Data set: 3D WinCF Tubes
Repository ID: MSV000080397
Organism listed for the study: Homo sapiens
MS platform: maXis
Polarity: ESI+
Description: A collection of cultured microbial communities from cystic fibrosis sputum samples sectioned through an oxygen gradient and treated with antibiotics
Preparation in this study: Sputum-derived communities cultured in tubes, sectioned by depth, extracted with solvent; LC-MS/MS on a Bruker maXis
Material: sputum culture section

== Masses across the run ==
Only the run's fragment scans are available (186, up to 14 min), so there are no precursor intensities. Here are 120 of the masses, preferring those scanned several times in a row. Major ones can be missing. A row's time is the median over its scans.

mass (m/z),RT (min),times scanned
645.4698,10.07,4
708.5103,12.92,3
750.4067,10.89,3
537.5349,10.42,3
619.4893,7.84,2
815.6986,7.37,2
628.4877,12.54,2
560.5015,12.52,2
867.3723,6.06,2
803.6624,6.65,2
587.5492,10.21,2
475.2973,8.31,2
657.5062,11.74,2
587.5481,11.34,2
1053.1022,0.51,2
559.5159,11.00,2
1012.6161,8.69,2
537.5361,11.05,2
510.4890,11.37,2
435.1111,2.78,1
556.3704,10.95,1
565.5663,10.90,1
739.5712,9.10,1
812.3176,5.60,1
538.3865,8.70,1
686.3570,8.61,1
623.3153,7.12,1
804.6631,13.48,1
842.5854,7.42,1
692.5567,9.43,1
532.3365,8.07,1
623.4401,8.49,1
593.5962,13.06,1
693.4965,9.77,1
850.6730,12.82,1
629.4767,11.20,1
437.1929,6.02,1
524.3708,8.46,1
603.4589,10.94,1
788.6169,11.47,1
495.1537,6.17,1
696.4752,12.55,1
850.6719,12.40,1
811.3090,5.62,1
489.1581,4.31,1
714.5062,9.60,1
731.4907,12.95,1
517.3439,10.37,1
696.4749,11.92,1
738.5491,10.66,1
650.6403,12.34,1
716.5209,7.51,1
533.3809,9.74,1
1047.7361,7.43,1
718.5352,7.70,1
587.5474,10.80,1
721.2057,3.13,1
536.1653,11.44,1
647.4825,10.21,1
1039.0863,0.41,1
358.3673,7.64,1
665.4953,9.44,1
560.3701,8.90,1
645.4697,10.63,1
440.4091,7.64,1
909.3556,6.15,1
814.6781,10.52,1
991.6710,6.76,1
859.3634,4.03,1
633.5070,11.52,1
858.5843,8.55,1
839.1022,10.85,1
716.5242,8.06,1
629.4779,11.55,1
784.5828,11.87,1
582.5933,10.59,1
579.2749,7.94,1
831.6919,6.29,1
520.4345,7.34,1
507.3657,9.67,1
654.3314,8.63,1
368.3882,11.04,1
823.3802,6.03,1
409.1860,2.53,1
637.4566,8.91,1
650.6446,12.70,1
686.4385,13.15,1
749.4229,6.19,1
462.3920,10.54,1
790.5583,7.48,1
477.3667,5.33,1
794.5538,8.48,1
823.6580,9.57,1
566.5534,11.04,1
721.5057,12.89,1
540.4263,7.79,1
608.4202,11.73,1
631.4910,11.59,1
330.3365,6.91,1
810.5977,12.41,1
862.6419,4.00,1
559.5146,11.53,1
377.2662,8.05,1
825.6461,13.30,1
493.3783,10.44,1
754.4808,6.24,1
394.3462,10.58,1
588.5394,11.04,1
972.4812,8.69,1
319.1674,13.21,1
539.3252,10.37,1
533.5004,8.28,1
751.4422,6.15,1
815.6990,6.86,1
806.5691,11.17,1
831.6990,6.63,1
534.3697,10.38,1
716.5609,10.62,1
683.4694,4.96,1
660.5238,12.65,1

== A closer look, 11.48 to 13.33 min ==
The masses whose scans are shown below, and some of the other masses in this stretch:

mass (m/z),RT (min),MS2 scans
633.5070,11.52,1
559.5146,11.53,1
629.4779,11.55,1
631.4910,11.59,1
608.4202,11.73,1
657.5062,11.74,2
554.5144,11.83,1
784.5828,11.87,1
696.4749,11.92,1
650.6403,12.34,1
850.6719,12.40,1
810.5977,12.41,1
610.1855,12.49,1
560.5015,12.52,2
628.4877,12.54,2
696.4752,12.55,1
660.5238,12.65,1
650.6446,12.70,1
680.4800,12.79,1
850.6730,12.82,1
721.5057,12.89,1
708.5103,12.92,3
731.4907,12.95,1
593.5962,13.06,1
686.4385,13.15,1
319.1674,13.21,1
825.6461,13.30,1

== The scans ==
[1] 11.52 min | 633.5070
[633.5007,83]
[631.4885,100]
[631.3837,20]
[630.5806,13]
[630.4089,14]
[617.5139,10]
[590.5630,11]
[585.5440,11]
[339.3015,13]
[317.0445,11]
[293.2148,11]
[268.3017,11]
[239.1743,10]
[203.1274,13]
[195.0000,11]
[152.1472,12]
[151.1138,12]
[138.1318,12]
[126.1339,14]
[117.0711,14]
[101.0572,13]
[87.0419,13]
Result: Ion formula probably C34H69N2O8+. This scan alone may not settle the call.

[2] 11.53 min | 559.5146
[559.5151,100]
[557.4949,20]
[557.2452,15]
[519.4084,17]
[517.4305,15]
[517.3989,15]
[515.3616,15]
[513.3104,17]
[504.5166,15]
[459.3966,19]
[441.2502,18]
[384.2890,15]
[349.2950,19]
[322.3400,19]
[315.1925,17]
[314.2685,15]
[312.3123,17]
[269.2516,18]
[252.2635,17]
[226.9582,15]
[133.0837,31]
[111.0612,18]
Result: Ion formula probably C34H68N2NaO2+. This ion alone may not settle the call. Much of the strong signal is not assigned to this ion.

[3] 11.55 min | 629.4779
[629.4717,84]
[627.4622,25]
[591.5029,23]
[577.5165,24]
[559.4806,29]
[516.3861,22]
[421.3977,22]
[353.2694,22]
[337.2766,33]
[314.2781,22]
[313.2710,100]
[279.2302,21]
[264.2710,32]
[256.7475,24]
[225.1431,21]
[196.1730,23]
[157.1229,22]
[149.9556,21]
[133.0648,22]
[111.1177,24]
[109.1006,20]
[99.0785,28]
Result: Ion formula probably C37H66NaO6+. The call may need more than this one scan.

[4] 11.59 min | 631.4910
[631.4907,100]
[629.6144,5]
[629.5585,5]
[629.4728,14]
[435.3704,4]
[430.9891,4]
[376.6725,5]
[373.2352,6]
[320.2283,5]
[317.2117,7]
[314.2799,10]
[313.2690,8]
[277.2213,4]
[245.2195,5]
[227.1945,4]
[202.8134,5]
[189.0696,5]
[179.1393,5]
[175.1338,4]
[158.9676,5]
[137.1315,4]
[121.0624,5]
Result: Ion formula probably C39H67O6+. This scan alone may not settle the call.

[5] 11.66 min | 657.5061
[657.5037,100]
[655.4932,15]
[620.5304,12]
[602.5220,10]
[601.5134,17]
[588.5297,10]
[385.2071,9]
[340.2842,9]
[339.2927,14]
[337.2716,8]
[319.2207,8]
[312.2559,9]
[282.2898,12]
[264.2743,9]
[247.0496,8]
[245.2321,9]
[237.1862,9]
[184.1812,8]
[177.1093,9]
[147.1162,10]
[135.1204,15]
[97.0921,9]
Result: Ion formula probably C39H70NaO6+. The call may need more than this one scan.

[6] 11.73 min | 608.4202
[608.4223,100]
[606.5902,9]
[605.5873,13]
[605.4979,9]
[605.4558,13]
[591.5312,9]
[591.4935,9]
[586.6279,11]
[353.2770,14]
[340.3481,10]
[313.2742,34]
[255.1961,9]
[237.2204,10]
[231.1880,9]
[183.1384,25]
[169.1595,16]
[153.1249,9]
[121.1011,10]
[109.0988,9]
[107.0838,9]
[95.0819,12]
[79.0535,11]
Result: Ion formula probably C36H60NNaO3P+. This ion alone may not settle the call.

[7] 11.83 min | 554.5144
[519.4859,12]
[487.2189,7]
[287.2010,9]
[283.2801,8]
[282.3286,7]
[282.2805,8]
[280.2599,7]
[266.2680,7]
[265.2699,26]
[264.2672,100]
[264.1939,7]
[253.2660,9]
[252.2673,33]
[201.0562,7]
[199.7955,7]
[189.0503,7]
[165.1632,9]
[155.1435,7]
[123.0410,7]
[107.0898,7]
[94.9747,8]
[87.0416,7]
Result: Probably Cer 34:1;O3, C34H67NO4, as [M+H]+.
Fragment ions:
155.1435 C10H19O+
165.1632 C12H21+
252.2673 C17H34N+
264.1939 C16H26NO2+
264.2672 C18H34N+
282.2805 C18H36NO+

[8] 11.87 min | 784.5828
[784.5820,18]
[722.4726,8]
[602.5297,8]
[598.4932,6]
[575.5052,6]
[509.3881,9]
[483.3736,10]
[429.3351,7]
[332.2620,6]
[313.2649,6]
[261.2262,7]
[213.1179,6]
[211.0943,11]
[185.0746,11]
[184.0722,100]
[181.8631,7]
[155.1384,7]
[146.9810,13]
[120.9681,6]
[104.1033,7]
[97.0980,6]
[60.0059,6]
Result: Ion C44H83NO8P+, likely [M+H]+ of C44H82NO8P; structure open.
Fragment ions:
120.9681 C2H2O4P+
211.0943 C11H15O4+
429.3351 C28H45O3+
575.5052 C37H67O4+
598.4932 C35H69NO4P+
784.5820 C44H83NO8P+ (precursor)

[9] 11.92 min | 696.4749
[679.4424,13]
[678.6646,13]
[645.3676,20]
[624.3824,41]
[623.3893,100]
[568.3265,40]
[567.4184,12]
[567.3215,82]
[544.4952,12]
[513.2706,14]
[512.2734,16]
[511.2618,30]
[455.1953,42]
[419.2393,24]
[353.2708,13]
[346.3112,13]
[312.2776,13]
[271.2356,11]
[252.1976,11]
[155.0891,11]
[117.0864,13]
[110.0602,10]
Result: Ion formula probably C42H67NO5P+.
Fragment ions:
110.0602 C6H8NO+
346.3112 C23H40NO+
455.1953 C26H32O5P+
511.2618 C30H40O5P+
513.2706 C30H42O5P+
567.3215 C34H48O5P+
623.3893 C38H56O5P+ (C4H11N lost)
624.3824 C37H55NO5P+ (C5H12 lost)
679.4424 C42H64O5P+ (NH3 lost)

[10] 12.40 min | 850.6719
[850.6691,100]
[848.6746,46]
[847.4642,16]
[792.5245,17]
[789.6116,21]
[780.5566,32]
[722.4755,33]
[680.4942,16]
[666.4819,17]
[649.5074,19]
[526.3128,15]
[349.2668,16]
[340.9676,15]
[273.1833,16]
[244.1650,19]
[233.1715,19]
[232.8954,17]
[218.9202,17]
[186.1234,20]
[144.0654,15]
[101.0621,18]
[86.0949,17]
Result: Ion formula probably C48H93NNaO9+. This ion alone may not settle the call. Much of the strong signal is not assigned to this ion.

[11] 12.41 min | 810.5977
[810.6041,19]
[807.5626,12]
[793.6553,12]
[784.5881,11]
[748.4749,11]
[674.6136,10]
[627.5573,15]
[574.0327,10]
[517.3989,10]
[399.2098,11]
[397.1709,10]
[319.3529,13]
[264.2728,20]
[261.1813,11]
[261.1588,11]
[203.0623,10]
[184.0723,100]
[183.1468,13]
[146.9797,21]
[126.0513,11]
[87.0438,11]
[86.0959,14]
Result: Probably PC 38:4, C46H84NO8P, as [M+H]+.
Fragment ions:
86.0959 C5H12N+
87.0438 C4H7O2+
261.1588 C13H26O3P+
517.3989 C29H58O5P+
784.5881 C44H83NO8P+ (C2H2 lost)
810.6041 C46H85NO8P+ (precursor)

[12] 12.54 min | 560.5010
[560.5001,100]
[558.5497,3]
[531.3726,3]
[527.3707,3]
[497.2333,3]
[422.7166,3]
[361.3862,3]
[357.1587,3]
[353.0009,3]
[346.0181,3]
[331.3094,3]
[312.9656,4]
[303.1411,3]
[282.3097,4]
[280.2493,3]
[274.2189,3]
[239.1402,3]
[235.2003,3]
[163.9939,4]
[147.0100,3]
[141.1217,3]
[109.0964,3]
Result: Composition C34H67NNaO3+; not identified further. This ion alone may not settle the call.

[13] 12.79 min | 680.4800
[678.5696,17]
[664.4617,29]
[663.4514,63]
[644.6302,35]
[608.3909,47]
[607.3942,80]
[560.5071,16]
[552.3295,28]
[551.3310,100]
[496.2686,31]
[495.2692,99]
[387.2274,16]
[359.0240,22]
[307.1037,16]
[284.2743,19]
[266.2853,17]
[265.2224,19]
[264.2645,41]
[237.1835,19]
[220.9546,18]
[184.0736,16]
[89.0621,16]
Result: [M+NH4]+ of C42H63O4P, probably Tris(2,4-di-tert-butylphenyl)phosphate, CC(C)(C)c1ccc(OP(=O)(Oc2ccc(C(C)(C)C)cc2C(C)(C)C)Oc2ccc(C(C)(C)C)cc2C(C)(C)C)c(C(C)(C)C)c1.

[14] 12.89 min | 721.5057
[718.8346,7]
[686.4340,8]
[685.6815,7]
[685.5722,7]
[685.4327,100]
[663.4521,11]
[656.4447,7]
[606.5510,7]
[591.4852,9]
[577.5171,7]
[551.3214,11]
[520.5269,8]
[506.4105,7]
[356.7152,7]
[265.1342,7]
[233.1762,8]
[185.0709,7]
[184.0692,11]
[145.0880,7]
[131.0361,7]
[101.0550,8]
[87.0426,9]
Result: Ion formula probably C44H70N2O4P+. This ion alone may not settle the call. Much of the strong signal is not assigned to this ion.

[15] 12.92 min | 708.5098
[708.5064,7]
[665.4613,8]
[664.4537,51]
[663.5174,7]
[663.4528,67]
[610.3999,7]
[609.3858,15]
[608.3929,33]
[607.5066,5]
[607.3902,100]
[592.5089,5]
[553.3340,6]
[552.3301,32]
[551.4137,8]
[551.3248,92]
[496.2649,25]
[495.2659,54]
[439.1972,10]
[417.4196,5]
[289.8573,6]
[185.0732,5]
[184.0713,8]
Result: Neutral losses: C2H7N to 663.4528. Tentative formulas, best first: C37H76NO7P2+, score 0.15. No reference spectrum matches.

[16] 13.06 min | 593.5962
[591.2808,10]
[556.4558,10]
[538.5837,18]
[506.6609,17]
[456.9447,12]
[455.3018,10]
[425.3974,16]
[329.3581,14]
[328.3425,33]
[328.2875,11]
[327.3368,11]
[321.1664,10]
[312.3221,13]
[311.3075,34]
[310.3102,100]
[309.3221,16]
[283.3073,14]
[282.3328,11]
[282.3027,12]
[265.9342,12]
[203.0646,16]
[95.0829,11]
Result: Ion formula probably C38H77N2O2+.

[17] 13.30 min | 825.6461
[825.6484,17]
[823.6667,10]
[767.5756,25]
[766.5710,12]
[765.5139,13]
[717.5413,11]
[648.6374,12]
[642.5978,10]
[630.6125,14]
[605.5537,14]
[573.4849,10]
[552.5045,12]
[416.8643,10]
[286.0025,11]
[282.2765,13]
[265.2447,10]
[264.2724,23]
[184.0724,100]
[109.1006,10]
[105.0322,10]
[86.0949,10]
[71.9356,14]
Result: Ion formula probably C47H90N2O7P+.
Fragment ions:
86.0949 C5H12N+
105.0322 C7H5O+
109.1006 C8H13+
282.2765 C18H36NO+
648.6374 C46H82N+
766.5710 C44H81NO7P+ (C3H9N lost)
825.6484 C47H90N2O7P+ (precursor)

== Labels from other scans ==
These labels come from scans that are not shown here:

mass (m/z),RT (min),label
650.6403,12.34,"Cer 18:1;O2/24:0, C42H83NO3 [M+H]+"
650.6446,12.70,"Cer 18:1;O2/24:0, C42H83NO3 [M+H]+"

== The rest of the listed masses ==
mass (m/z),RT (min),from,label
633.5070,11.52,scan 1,tentatively C34H69N2O8+
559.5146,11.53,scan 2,tentatively C34H68N2NaO2+ (the spectrum may be mixed)
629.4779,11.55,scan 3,tentatively C37H66NaO6+
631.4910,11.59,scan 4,tentatively C39H67O6+
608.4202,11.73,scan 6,tentatively C36H60NNaO3P+
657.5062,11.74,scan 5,tentatively C39H70NaO6+
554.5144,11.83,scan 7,"likely Cer 34:1;O3, C34H67NO4 [M+H]+"
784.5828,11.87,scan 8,probably C44H82NO8P [M+H]+
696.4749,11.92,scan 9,tentatively C42H67NO5P+
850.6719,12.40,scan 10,tentatively C48H93NNaO9+ (the spectrum may be mixed)
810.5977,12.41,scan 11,"likely PC 38:4, C46H84NO8P [M+H]+"
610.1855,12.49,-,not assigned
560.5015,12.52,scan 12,probably C34H67NNaO3+
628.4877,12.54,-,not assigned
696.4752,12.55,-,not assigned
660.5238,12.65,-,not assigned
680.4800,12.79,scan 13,"likely Tris(2,4-di-tert-butylphenyl)phosphate, C42H63O4P [M+NH4]+, usually a lab contaminant"
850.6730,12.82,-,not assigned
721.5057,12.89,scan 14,tentatively C44H70N2O4P+ (the spectrum may be mixed)
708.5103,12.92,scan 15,not assigned
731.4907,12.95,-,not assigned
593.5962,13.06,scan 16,tentatively C38H77N2O2+
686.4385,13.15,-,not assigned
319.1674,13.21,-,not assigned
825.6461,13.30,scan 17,tentatively C47H90N2O7P+